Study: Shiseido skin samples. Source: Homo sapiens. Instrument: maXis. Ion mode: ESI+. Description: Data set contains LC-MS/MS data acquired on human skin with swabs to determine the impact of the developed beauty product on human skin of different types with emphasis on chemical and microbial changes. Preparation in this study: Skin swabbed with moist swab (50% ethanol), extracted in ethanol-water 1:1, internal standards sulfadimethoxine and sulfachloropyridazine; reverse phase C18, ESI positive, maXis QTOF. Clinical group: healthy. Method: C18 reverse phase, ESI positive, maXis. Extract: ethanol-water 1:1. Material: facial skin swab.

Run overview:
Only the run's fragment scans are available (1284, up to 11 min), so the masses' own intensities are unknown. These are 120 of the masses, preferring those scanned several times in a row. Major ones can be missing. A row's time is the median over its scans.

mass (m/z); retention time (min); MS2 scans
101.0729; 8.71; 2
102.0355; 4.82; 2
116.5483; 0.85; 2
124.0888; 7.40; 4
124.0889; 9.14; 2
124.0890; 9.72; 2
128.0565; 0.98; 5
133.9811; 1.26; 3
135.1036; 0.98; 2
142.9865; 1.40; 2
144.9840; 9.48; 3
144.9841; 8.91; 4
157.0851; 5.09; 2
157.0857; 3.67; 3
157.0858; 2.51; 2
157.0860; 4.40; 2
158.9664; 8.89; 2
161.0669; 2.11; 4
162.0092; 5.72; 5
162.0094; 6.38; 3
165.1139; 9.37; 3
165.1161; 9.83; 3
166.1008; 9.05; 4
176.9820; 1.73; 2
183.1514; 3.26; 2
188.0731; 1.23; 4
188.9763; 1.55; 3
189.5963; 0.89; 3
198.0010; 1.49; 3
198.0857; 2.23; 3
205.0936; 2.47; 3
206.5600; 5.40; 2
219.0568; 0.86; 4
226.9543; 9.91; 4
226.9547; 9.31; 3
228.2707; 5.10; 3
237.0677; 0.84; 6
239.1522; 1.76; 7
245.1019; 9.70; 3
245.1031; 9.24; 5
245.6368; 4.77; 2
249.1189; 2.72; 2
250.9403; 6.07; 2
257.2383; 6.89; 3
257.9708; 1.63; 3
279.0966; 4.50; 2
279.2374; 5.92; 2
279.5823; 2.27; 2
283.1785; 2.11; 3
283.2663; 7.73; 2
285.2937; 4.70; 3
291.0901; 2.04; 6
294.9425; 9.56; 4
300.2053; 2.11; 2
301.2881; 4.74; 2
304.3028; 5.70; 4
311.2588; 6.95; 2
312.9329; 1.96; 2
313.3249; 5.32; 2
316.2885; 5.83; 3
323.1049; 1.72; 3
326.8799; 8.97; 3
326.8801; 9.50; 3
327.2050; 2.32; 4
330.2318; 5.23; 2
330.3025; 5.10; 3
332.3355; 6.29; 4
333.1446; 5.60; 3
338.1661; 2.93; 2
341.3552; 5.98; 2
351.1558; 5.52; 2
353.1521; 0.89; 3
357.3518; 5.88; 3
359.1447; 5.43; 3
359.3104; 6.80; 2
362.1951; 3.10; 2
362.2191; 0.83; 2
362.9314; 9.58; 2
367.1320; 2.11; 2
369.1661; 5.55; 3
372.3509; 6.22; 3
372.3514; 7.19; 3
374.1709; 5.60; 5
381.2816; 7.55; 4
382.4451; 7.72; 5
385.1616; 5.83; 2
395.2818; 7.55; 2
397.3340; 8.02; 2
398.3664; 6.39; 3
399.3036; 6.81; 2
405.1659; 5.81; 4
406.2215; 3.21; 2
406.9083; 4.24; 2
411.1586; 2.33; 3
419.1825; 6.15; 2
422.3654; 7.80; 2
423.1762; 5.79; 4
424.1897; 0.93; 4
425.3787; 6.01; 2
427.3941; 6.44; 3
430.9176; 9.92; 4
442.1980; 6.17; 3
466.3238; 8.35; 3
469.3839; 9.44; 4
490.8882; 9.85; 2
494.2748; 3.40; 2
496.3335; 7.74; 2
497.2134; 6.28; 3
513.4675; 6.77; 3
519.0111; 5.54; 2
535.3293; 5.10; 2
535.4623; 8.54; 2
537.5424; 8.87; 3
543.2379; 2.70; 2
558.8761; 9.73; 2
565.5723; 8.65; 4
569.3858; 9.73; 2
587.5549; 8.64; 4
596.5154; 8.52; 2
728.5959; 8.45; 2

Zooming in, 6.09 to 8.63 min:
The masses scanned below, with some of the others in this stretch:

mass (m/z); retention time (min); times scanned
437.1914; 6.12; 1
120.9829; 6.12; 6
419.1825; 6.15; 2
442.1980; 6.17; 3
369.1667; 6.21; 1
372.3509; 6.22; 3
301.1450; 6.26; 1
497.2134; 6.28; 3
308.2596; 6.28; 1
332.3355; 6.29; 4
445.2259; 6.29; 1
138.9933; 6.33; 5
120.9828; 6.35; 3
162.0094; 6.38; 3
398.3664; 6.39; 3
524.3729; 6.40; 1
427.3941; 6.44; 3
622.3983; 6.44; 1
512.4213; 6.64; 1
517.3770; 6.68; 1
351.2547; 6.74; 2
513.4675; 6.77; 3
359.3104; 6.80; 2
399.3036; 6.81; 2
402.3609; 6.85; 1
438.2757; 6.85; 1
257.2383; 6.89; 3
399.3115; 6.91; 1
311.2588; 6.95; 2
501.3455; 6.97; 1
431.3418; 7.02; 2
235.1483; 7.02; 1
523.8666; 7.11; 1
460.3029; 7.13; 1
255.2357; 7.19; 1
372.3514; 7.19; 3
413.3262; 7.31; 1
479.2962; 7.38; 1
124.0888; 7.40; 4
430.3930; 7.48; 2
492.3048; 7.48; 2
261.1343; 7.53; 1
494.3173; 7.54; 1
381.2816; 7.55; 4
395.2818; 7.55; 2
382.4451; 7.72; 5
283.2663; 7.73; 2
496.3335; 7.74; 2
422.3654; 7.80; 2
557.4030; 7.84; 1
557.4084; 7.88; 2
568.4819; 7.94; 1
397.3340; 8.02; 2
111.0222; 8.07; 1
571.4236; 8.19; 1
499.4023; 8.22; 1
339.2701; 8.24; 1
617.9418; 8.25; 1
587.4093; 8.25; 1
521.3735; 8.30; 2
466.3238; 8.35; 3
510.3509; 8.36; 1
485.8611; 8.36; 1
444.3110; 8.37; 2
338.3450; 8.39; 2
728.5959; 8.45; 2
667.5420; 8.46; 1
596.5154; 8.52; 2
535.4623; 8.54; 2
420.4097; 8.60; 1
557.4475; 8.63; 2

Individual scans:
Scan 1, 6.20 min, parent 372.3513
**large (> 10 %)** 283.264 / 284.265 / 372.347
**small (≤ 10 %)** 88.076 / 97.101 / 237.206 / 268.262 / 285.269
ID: Best ion formula, uncertain: C22H46NO3+. A better scan would help confirm this.
Chance of each structure for C22H46NO3 [M]+:
2-hexadecanoyloxyethyl-(2-hydroxyethyl)-dimethylazanium, CCCCCCCCCCCCCCCC(=O)OCC[N+](C)(C)CCO, p=26%
something else, p=74%
Fragment ions:
283.264 C18H35O2+ (loss of C4H11NO)
372.347 C22H46NO3+ (precursor)

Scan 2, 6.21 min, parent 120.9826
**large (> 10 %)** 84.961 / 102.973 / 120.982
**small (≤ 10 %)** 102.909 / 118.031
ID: Likely inorganic or metal-containing ion. A better scan would help confirm this.

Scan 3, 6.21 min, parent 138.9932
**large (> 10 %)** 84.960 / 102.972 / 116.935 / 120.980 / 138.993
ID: Likely inorganic or metal-containing ion.

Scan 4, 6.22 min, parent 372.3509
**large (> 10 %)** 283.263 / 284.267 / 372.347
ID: [M]+ of C22H46NO3; probably 2-hexadecanoyloxyethyl-(2-hydroxyethyl)-dimethylazanium, CCCCCCCCCCCCCCCC(=O)OCC[N+](C)(C)CCO or a near isomer.
Fragment ions:
283.263 C18H35O2+ (loss of C4H11NO)
372.347 C22H46NO3+ (precursor)

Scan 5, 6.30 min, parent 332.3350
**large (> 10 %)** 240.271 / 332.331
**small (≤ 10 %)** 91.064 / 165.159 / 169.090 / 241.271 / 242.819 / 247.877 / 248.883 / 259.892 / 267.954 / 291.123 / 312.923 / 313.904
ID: Best ion formula, uncertain: C23H42N+. A better scan would help confirm this.

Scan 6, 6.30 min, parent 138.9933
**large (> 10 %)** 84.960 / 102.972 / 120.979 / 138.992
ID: Probably not a sample metabolite as such: calcium adduct ion, CaCH7O5+.

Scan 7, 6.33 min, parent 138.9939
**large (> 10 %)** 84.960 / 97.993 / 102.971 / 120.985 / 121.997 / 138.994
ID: Probably not a sample metabolite as such: calcium adduct ion, CaCH7O5+.

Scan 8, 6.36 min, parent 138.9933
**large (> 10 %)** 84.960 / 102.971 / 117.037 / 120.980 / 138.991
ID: Probably not a sample metabolite as such: calcium adduct ion, CaCH7O5+.

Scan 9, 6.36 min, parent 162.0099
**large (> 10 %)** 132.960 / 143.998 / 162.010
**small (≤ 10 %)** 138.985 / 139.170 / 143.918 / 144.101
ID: Likely inorganic or metal-containing ion. A better scan would help confirm this.

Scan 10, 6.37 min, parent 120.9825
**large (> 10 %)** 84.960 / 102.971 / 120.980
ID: Likely inorganic or metal-containing ion. A better scan would help confirm this.

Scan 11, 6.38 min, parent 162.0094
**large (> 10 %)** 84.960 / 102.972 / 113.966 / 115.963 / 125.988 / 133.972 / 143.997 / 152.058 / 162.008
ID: Likely inorganic or metal-containing ion.

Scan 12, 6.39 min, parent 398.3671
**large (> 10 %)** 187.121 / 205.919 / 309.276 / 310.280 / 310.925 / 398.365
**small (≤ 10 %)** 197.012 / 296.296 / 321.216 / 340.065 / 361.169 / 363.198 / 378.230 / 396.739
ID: Best ion formula, uncertain: C24H48NO3+. A better scan would help confirm this.
Fragment ions:
296.296 C19H38NO+
309.276 C20H37O2+ (loss of C4H11NO)
398.365 C24H48NO3+ (precursor)

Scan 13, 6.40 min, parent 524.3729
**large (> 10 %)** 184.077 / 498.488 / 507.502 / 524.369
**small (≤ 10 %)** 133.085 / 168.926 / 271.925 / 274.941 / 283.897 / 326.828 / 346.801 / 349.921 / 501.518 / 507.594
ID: Best ion formula, uncertain: C26H55NO7P+. Class: Glycerophospholipids.
Fragment ions:
184.077 C12H10NO+
524.369 C26H55NO7P+ (precursor)

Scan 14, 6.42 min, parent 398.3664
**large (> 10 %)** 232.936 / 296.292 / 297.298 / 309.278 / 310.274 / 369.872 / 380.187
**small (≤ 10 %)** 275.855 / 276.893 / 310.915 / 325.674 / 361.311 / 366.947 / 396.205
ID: Ion C24H48NO3+, likely [M]+ of C24H48NO3; structure open. Class: Fatty Acyls. A better scan would help confirm this.
Chance of each structure for C24H48NO3 [M]+:
CCCCCCCCC=CCCCCCCCC(=O)OCC[N+](C)(C)CCO, p=46%
something else, p=54%
Fragment ions:
296.292 C19H38NO+
309.278 C20H37O2+ (loss of C4H11NO)
310.274 C19H36NO2+ (loss of C5H12O)

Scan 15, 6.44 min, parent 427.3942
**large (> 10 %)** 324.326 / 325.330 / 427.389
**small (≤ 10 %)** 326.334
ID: Tentatively carboxymethyl-dimethyl-[3-(octadecanoylamino)propyl]azanium, CCCCCCCCCCCCCCCCCC(=O)NCCC[N+](C)(C)CC(=O)[O-] or a related isomer (C25H50N2O3, [M+H]+).
Fragment ions:
324.326 C21H42NO+
427.389 C25H51N2O3+ (precursor)

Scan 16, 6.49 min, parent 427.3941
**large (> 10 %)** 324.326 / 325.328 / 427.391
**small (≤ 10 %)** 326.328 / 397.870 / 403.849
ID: Tentatively carboxymethyl-dimethyl-[3-(octadecanoylamino)propyl]azanium, CCCCCCCCCCCCCCCCCC(=O)NCCC[N+](C)(C)CC(=O)[O-] or a related isomer (C25H50N2O3, [M+H]+).
Fragment ions:
324.326 C21H42NO+
427.391 C25H51N2O3+ (precursor)

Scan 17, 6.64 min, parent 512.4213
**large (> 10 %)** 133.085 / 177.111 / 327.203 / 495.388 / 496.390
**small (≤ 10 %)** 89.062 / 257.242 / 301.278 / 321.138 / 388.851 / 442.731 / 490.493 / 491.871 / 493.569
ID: Tentatively Dodecylheptaglycol, CCCCCCCCCCCCOCCOCCOCCOCCOCCOCCOCCO or a related isomer (C26H54O8, [M+NH4]+). Class: Organooxygen compounds. A better scan would help confirm this.
Fragment ions:
133.085 C6H13O3+
177.111 C8H17O4+
327.203 C14H31O8+
495.388 C26H55O8+ (loss of NH3)

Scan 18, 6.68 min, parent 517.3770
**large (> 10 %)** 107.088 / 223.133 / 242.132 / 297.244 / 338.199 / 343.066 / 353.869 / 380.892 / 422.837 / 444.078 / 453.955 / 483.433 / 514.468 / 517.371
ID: Appears at about the same time as scan 17, and together they fit one molecule, C26H54O8, as [M+NH4]+ there and [M+Na]+ here. The ion is then C26H54NaO8+.

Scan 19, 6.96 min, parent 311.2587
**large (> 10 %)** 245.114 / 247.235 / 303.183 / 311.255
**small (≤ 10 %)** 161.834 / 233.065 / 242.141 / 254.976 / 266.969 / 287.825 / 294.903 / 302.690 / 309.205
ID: Ion formula C17H36NaO3+; adduct and structure open. This ion alone may not settle the call.

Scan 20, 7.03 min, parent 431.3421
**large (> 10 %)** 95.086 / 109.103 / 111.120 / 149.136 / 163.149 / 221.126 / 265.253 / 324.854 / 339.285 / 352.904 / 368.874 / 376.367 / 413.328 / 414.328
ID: Formula: undetermined. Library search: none.

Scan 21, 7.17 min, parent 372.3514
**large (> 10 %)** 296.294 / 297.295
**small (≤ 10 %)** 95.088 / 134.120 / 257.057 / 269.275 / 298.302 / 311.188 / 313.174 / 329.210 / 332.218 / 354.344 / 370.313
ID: Tentatively N,N-bis(2-hydroxyethyl)octadecanamide, CCCCCCCCCCCCCCCCCC(=O)N(CCO)CCO or a related isomer (C22H45NO3, [M+H]+). A better scan would help confirm this.
Fragment ions:
296.294 C19H38NO+ (loss of C3H8O2)

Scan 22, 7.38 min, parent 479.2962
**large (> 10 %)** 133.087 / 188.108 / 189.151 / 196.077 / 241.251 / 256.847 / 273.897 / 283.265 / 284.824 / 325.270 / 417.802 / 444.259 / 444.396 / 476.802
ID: Losses from the precursor: H2O + NH3 to 444.259. Formula: undetermined. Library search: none.

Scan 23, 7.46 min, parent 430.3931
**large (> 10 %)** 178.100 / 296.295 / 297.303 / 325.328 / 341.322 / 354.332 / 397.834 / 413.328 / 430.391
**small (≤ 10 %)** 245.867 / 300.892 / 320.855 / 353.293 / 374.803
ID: Best ion formula, uncertain: C25H52NO4+. A better scan would help confirm this.
Fragment ions:
296.295 C19H38NO+
341.322 C25H41+
430.391 C25H52NO4+ (precursor)

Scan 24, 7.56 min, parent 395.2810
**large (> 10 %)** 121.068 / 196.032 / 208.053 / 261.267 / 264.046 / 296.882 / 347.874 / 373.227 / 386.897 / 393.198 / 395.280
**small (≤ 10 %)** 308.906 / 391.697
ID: Ion formula C21H40NaO5+; adduct and structure open. This ion alone may not settle the call.

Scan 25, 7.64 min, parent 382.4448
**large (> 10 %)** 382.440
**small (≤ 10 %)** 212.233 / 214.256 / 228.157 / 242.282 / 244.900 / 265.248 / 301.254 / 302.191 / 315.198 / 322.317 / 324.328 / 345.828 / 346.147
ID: Best ion formula, uncertain: C26H56N+. A better scan would help confirm this.

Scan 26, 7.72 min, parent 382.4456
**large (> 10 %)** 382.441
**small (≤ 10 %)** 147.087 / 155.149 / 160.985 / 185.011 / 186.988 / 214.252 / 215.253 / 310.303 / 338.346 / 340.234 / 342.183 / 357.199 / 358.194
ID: Best ion formula, uncertain: C26H56N+. A better scan would help confirm this.

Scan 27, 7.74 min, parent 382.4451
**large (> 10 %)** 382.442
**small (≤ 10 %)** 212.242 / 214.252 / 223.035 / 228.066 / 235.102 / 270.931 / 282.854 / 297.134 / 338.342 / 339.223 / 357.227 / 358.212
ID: Best ion formula, uncertain: C26H56N+. A better scan would help confirm this.

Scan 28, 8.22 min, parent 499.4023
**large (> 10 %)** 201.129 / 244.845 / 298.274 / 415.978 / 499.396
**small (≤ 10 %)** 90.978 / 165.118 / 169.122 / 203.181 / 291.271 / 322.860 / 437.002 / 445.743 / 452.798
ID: Best ion formula, uncertain: C27H56NaO6+. This ion alone may not settle the call.

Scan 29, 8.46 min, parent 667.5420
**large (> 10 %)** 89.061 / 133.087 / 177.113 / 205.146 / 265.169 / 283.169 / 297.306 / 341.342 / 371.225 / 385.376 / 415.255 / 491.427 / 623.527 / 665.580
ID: Formula: undetermined. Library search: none.

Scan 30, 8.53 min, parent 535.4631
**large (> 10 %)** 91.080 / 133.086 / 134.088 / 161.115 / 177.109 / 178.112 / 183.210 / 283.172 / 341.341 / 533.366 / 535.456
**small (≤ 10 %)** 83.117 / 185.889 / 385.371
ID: Formula: undetermined. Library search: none.

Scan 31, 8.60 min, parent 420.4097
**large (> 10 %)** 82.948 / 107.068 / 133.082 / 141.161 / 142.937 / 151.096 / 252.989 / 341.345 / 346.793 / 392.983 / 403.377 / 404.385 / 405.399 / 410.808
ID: Best ion formula, uncertain: C24H54NO4+. A better scan would help confirm this. Some main peaks are unassigned, so the spectrum may be mixed.

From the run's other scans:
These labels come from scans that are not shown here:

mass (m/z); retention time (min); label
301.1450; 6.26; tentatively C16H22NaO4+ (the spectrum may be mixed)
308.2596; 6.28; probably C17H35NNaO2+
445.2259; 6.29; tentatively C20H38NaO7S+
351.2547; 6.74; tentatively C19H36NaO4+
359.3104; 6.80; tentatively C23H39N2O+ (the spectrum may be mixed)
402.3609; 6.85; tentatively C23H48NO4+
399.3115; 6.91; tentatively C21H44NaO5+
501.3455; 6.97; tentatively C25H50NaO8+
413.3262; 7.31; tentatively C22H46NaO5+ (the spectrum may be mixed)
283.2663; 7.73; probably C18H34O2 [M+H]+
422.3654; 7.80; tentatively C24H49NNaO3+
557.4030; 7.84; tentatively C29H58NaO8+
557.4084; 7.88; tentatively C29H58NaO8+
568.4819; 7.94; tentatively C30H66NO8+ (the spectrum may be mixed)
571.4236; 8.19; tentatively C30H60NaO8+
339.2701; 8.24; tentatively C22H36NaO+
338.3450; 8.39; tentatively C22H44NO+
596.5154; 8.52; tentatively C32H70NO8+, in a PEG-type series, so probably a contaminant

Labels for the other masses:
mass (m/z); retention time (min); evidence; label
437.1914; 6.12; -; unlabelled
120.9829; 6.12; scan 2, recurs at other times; probably an inorganic or metal-containing ion (perhaps background, or a peak's tail)
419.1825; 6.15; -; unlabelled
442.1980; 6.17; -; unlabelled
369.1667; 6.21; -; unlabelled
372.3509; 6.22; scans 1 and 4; likely 2-hexadecanoyloxyethyl-(2-hydroxyethyl)-dimethylazanium or an isomer, C22H46NO3 [M]+
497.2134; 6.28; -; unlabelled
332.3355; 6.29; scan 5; tentatively C23H42N+
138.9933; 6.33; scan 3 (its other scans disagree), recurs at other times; probably an inorganic or metal-containing ion (perhaps background, or a peak's tail)
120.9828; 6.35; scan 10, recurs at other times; probably an inorganic or metal-containing ion (perhaps background, or a peak's tail)
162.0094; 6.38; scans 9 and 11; probably an inorganic or metal-containing ion
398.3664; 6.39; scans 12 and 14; probably C24H48NO3 [M]+
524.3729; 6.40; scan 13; tentatively C26H55NO7P+
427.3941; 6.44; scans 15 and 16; tentatively carboxymethyl-dimethyl-[3-(octadecanoylamino)propyl]azanium or an isomer, C25H50N2O3 [M+H]+, usually a lab contaminant
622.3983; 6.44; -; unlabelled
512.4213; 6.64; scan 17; tentatively Dodecylheptaglycol or an isomer, C26H54O8 [M+NH4]+, usually a lab contaminant
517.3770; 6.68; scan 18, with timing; probably [M+Na]+ of the molecule that gives 512.4213 (tentatively Dodecylheptaglycol or an isomer), usually a lab contaminant
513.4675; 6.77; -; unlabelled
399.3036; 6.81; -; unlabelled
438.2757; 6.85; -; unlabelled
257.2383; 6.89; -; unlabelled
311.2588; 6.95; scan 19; probably C17H36NaO3+
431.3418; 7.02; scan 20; unlabelled
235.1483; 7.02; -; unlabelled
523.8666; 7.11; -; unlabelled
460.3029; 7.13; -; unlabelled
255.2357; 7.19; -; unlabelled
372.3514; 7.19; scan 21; tentatively N,N-bis(2-hydroxyethyl)octadecanamide or an isomer, C22H45NO3 [M+H]+, usually a lab contaminant
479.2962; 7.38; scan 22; unlabelled
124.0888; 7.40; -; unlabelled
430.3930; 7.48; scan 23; tentatively C25H52NO4+
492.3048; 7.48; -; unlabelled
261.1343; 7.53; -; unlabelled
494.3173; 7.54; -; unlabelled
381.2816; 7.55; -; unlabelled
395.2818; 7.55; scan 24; probably C21H40NaO5+
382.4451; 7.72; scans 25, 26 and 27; tentatively C26H56N+
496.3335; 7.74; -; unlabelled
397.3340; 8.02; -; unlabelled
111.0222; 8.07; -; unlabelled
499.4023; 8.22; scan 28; tentatively C27H56NaO6+
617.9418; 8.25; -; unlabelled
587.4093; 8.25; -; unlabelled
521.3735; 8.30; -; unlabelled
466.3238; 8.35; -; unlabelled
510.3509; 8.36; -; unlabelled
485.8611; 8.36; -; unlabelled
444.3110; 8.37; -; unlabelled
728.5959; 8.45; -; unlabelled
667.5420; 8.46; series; probably a PEG-type polymer or detergent, in a series 44.026 Da apart in neutral mass
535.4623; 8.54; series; probably a PEG-type polymer or detergent, in a series 44.026 Da apart in neutral mass
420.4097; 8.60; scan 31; tentatively C24H54NO4+ (the spectrum may be mixed), in a PEG-type series, so probably a contaminant
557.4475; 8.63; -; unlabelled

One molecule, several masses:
- At 6.64 min, 2 masses probably come from one molecule, tentatively Dodecylheptaglycol or an isomer (C26H54O8), usually a lab contaminant: 512.4213 [M+NH4]+ and 517.3770 [M+Na]+.